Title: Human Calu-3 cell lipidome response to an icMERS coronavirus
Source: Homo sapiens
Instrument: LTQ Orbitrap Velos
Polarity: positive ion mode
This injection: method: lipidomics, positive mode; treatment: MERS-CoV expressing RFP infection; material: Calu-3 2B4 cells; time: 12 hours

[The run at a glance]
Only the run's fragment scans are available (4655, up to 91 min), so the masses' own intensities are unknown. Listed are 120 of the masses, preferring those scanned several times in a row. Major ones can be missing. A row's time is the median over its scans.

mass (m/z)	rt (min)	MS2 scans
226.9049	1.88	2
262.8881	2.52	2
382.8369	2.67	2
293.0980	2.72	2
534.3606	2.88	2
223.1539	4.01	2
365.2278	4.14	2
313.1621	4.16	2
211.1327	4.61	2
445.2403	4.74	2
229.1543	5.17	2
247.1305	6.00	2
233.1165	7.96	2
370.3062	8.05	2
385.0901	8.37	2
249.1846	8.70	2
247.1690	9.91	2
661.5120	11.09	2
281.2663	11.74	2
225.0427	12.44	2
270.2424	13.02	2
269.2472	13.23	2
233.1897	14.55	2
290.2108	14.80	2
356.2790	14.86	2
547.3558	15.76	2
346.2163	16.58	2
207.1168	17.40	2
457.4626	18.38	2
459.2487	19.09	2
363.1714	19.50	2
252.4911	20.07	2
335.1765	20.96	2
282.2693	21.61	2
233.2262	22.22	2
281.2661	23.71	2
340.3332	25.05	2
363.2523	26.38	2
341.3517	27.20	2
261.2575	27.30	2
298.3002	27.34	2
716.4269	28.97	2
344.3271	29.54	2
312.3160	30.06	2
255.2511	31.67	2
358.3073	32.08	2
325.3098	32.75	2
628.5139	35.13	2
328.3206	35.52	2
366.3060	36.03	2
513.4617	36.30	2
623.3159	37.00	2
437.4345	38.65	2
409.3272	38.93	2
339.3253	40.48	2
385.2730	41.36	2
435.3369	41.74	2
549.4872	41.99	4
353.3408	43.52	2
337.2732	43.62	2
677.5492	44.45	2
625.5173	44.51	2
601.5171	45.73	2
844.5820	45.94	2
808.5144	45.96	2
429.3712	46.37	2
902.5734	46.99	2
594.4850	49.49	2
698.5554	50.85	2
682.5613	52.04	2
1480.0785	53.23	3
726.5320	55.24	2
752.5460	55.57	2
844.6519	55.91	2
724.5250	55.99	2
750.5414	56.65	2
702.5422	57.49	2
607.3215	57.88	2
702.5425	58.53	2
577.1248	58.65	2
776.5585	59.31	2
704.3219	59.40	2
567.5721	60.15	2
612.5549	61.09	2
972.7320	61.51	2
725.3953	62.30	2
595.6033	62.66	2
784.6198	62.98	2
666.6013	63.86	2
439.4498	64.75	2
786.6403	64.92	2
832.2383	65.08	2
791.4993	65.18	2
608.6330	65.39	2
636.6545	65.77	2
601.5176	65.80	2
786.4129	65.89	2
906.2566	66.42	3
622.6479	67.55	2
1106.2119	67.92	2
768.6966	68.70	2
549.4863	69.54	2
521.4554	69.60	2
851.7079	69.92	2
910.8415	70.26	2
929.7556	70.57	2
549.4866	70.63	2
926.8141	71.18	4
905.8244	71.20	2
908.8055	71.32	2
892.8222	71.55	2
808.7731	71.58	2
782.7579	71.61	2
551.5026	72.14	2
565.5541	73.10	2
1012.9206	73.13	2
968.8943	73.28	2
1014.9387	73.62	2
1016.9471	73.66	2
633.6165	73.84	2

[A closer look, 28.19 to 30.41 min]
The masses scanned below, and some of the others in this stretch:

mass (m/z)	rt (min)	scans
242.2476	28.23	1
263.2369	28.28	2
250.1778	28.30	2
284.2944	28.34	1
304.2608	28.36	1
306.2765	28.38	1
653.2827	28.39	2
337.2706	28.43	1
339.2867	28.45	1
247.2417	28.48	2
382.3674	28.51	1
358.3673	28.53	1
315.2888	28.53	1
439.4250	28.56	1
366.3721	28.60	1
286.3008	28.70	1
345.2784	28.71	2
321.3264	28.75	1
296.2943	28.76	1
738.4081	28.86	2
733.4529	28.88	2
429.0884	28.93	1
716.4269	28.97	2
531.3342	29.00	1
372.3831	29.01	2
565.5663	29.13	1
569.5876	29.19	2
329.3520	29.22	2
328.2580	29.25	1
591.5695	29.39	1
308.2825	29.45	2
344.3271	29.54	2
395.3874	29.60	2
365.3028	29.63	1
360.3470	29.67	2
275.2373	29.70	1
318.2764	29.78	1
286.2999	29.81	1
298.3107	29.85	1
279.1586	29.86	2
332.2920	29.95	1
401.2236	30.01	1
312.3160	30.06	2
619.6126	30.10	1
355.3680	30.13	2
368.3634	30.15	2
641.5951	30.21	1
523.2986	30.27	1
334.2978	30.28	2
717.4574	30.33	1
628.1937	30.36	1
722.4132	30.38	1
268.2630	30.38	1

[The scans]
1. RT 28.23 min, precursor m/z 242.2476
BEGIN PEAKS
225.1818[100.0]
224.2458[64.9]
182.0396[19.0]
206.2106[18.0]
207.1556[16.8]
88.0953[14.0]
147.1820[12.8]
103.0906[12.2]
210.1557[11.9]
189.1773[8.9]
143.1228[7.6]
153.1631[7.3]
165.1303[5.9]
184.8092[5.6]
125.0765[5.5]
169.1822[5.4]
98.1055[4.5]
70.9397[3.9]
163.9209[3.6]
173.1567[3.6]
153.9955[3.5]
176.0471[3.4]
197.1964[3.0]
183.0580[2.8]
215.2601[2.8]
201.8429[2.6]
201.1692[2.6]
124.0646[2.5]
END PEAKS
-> Tentative composition C15H32NO+. This scan alone may not settle the call. Much of the strong signal is not assigned to this ion.

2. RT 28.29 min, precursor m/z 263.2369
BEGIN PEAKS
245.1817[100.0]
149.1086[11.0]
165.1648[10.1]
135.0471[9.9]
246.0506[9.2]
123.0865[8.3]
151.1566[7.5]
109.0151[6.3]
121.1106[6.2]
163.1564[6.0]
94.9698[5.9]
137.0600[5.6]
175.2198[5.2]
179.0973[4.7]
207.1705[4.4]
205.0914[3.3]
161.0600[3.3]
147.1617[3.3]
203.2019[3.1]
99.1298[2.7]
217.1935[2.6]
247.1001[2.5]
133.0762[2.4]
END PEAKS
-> Ion formula C18H31O+; adduct and structure open. This scan alone may not settle the call. Much of the strong signal is not assigned to this ion.

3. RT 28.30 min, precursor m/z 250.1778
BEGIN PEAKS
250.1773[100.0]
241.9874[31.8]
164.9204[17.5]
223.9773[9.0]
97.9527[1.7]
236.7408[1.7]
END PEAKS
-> Reads as inorganic or metal-containing ion.

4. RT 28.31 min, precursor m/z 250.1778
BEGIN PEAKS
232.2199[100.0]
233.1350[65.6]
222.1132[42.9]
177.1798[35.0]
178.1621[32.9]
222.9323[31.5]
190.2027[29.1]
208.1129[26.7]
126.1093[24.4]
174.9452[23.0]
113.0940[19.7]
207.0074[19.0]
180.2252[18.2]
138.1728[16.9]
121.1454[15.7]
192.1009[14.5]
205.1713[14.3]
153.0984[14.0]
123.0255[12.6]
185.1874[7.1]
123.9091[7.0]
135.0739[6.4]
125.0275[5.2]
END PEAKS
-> Ion formula C13H25NNaO2+; adduct and structure open. Another ion of the same compound would help confirm this. Much of the strong signal is not assigned to this ion.

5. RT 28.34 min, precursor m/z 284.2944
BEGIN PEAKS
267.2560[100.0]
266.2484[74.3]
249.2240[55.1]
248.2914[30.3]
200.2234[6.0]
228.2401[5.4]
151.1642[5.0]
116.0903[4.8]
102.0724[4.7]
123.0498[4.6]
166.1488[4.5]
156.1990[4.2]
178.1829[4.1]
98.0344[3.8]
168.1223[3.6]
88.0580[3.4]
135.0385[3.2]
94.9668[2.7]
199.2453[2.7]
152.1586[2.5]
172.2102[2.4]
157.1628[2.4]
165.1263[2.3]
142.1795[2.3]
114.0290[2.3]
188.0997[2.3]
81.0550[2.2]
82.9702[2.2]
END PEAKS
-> Tentative composition C18H38NO+.

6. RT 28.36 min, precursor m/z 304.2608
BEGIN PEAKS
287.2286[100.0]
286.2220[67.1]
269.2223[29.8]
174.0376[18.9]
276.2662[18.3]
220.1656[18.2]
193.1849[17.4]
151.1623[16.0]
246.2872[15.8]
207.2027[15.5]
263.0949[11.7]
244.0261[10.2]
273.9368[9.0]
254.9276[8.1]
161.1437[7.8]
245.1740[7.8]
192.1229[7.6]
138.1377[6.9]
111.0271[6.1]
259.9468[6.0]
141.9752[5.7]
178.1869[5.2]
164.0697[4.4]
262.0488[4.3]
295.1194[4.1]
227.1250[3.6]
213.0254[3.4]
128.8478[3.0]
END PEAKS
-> Ion formula C18H35NNaO+; adduct and structure open. Another ion of the same compound would help confirm this. Much of the strong signal is not assigned to this ion.

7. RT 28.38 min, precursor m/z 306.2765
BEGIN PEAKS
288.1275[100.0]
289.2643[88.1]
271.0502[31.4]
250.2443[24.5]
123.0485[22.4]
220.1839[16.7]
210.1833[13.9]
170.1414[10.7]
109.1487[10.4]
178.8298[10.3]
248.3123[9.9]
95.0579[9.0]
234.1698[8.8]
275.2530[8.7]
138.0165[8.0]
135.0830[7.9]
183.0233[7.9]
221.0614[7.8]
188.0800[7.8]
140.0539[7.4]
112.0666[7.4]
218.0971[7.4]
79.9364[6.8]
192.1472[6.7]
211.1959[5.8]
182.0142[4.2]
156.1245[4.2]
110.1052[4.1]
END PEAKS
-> Tentative composition C18H37NNaO+. Another ion of the same compound would help confirm this. Much of the strong signal is not assigned to this ion.

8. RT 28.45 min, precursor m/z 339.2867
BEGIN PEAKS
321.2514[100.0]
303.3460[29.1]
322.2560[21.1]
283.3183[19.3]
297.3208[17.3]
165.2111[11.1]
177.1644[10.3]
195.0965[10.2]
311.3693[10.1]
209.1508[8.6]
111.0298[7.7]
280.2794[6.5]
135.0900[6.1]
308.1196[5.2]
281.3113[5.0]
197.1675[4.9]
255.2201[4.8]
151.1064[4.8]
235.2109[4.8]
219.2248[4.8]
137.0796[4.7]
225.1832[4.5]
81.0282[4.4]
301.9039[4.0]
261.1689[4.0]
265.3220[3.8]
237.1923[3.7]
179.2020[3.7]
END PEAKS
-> Tentative composition C19H40NaO3+. Another ion of the same compound would help confirm this. Much of the strong signal is not assigned to this ion.

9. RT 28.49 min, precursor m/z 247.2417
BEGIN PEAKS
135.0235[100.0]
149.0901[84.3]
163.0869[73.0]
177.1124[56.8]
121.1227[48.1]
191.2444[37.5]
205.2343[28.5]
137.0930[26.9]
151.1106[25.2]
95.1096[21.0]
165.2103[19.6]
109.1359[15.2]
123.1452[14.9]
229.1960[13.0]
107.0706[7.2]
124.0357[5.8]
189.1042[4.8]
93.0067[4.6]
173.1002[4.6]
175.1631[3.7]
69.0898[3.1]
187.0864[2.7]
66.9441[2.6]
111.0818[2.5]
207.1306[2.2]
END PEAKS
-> Tentative composition C18H31+. Much of the strong signal is not assigned to this ion.

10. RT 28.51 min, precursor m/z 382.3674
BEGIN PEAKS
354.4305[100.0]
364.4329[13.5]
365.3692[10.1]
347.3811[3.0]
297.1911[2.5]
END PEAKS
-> Tentative composition C24H48NO2+. This scan alone may not settle the call. Much of the strong signal is not assigned to this ion.

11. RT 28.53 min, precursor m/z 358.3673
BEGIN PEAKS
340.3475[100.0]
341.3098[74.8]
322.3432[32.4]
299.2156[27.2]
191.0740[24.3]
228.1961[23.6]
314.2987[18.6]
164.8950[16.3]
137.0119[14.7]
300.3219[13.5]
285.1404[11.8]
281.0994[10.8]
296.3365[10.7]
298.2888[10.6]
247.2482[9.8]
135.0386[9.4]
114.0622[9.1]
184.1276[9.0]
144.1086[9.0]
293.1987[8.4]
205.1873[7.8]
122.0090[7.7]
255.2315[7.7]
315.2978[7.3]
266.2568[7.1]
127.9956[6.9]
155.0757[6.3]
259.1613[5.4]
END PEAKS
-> Tentative composition C22H48NO2+.

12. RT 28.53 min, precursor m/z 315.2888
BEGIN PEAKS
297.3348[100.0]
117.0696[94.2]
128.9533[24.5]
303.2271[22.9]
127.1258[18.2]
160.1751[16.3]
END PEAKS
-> Tentative composition C19H39O3+. This scan alone may not settle the call.

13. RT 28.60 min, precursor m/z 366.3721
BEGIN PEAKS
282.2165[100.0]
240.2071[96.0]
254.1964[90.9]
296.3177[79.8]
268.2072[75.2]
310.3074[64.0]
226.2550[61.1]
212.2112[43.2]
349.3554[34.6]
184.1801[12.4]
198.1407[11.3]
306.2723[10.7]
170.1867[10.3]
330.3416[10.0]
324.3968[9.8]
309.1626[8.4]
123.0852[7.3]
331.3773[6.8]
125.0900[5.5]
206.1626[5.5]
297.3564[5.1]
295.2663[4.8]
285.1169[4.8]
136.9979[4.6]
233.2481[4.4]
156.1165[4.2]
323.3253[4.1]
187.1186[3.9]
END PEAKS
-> Ion formula C24H48NO+; adduct and structure open. This scan alone may not settle the call. Much of the strong signal is not assigned to this ion.

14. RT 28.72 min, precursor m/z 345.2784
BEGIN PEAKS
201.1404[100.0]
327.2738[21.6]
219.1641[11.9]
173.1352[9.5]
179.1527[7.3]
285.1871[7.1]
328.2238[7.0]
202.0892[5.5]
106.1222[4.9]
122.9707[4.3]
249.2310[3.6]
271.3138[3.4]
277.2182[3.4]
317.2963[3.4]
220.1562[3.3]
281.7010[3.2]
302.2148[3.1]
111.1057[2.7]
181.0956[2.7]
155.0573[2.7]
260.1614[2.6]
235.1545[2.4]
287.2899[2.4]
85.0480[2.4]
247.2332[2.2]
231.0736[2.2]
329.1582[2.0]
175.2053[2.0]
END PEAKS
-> Ion formula C23H37O2+; adduct and structure open. This scan alone may not settle the call. Much of the strong signal is not assigned to this ion.

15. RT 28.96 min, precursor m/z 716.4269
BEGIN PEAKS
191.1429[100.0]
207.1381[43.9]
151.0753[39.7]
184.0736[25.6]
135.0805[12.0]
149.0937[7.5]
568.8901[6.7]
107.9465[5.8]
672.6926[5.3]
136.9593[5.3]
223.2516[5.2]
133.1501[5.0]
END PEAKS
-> Tentative composition C42H58N3O7+.
Assigned peaks:
- 207.1381 = C13H19O2+
- 191.1429 = C13H19O+
- 151.0753 = C9H11O2+
- 135.0805 = C9H11O+
Structure candidates for C42H57N3O7 [M+H]+, most likely first:
- Cc1cc(C(C)(C)C)c(O)c(C)c1Cn1c(=O)n(Cc2c(C)cc(C(C)(C)C)c(O)c2C)c(=O)n(Cc2c(C)c(O)c(C(C)(C)C)c(O)c2C)c1=O (in silico) (16%)
- other (84%)

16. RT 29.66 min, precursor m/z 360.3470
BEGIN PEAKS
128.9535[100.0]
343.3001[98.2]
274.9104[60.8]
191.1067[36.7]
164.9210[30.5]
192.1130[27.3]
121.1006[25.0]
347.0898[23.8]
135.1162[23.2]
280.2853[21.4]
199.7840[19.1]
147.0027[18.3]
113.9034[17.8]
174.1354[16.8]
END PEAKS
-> Tentative composition C21H46NO3+. This scan alone may not settle the call.

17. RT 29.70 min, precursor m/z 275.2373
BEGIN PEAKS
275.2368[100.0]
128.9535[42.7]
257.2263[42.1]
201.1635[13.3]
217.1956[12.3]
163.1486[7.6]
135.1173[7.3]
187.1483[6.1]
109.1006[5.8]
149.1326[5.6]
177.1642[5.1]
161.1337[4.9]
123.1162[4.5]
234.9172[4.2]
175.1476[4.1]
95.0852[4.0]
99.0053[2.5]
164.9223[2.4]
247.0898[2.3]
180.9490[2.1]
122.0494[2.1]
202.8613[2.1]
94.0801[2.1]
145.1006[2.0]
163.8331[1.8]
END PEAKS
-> Ion formula C19H31O+; adduct and structure open.
Assigned peaks:
- 275.2368 = C19H31O+ (precursor)
- 257.2263 = C19H29+ (H2O lost)
- 217.1956 = C16H25+ (C3H6O lost)
- 201.1635 = C15H21+ (C4H10O lost)
- 187.1483 = C14H19+ (C5H12O lost)
- 177.1642 = C13H21+ (C6H10O lost)
- 175.1476 = C13H19+
- 163.1486 = C12H19+
- 149.1326 = C11H17+
- 145.1006 = C11H13+
- 135.1173 = C10H15+
- 123.1162 = C9H15+
- 109.1006 = C8H13+
- 95.0852 = C7H11+

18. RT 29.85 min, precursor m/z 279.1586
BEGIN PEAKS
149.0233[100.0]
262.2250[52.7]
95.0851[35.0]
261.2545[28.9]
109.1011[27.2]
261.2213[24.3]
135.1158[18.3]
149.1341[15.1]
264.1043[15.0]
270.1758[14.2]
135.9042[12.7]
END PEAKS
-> Ion C16H23O4+, likely [M+H]+ of C16H22O4; structure open.

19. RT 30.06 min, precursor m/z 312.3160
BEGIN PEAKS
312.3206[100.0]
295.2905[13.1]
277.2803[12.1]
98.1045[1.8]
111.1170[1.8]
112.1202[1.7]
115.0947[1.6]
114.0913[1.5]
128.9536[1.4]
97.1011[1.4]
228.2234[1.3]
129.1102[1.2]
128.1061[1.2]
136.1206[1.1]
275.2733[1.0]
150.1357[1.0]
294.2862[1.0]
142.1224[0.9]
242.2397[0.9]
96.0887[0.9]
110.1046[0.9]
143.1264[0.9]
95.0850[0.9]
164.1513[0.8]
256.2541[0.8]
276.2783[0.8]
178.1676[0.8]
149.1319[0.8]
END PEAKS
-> Losses from the precursor: NH3 to 295.2905, H2O + NH3 to 277.2803. Fragments with one fitting formula: 111.1170 C8H15+, 97.1011 C7H13+, 95.0850 C7H11+. No confident formula. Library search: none.

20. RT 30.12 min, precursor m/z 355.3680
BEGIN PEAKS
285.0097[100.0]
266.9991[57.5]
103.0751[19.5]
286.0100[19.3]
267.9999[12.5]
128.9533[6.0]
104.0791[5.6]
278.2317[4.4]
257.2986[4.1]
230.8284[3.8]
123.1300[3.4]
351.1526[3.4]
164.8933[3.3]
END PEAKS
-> Reads as siloxane background ion.

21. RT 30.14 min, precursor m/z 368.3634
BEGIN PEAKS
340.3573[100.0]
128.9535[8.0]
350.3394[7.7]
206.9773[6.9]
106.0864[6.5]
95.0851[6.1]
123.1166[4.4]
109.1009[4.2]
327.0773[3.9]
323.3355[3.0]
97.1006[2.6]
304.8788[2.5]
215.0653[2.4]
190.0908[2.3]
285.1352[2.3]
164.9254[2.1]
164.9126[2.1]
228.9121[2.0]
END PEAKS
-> Fragments with one fitting formula: 106.0864 C4H12NO2+, 95.0851 C7H11+. No confident formula. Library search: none.

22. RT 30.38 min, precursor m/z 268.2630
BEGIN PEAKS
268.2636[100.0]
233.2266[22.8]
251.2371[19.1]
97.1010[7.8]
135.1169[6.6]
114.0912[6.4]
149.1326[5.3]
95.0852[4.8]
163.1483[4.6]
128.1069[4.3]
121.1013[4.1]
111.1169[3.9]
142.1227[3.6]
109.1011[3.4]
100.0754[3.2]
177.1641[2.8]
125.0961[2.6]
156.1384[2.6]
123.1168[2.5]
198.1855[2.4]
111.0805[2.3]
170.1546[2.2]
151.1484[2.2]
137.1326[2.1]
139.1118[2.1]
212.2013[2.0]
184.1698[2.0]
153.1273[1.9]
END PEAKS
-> Tentatively the lipid FA 17:1 amide (C17H33NO, [M+H]+).
Assigned peaks:
- 268.2636 = C17H34NO+ (precursor)
- 251.2371 = C17H31O+ (NH3 lost)
- 233.2266 = C17H29+ (H2O + NH3 lost)
- 212.2013 = C13H26NO+ (C4H8 lost)
- 198.1855 = C12H24NO+ (C5H10 lost)
- 184.1698 = C11H22NO+ (C6H12 lost)
- 170.1546 = C10H20NO+ (C7H14 lost)
- 156.1384 = C9H18NO+
- 153.1273 = C10H17O+
- 151.1484 = C11H19+
- 142.1227 = C8H16NO+
- 139.1118 = C9H15O+
- 137.1326 = C10H17+
- 135.1169 = C10H15+
- 128.1069 = C7H14NO+
- 125.0961 = C8H13O+
- 123.1168 = C9H15+
- 121.1013 = C9H13+
- 114.0912 = C6H12NO+
- 111.1169 = C8H15+
- 111.0805 = C7H11O+
- 109.1011 = C8H13+
- 100.0754 = C5H10NO+
- 97.1010 = C7H13+
- 95.0852 = C7H11+

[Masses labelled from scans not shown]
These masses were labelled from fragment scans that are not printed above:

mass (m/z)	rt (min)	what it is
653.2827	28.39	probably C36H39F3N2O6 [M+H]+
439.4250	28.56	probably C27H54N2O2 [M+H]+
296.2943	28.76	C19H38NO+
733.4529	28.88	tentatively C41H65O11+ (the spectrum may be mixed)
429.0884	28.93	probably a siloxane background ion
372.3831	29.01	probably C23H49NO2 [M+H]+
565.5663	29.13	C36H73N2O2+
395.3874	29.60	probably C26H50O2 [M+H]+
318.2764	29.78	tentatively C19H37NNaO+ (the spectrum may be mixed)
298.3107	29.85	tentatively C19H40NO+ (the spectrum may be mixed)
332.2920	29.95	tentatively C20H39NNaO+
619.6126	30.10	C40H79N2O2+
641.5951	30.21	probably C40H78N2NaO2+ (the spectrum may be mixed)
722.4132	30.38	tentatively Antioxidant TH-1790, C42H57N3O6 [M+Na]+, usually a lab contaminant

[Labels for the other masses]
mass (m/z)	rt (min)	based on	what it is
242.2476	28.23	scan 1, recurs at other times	tentatively C15H32NO+ (the spectrum may be mixed) (perhaps background, or a peak's tail)
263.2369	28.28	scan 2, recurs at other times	probably C18H31O+ (the spectrum may be mixed) (perhaps background, or a peak's tail)
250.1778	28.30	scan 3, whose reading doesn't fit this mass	not assigned
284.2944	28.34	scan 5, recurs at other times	tentatively C18H38NO+ (perhaps background, or a peak's tail)
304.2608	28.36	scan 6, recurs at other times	probably C18H35NNaO+ (the spectrum may be mixed) (perhaps background, or a peak's tail)
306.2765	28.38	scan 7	tentatively C18H37NNaO+ (the spectrum may be mixed)
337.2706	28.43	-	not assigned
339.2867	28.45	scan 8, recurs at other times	tentatively C19H40NaO3+ (the spectrum may be mixed) (perhaps background, or a peak's tail)
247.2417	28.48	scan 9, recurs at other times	tentatively C18H31+ (the spectrum may be mixed) (perhaps background, or a peak's tail)
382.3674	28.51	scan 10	tentatively C24H48NO2+ (the spectrum may be mixed)
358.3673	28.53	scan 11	tentatively C22H48NO2+
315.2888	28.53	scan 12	tentatively C19H39O3+
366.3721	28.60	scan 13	probably C24H48NO+ (the spectrum may be mixed)
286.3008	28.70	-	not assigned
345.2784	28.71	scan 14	probably C23H37O2+ (the spectrum may be mixed)
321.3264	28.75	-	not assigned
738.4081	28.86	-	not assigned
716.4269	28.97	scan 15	tentatively C42H58N3O7+
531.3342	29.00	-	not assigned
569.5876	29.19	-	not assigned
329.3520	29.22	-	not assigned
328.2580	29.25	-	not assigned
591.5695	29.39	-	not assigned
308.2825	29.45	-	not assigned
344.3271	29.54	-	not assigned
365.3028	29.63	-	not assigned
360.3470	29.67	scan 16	tentatively C21H46NO3+
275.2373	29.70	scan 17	C19H31O+
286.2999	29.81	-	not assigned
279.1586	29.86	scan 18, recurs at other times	probably C16H22O4 [M+H]+ (perhaps background, or a peak's tail)
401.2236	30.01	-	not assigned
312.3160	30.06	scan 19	not assigned
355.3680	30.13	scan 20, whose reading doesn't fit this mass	not assigned
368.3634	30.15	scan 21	not assigned
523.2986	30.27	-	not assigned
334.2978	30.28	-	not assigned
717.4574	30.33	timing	probably [M+NH4]+ of the molecule that gives 722.4132 (tentatively Antioxidant TH-1790), usually a lab contaminant
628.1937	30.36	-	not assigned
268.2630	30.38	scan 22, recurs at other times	tentatively FA 17:1 amide, C17H33NO [M+H]+, usually a lab contaminant (perhaps background, or a peak's tail)

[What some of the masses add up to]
- At 30.38 min, 2 masses probably come from one molecule, tentatively Antioxidant TH-1790 (C42H57N3O6), usually a lab contaminant: 722.4132 [M+Na]+ and 717.4574 [M+NH4]+.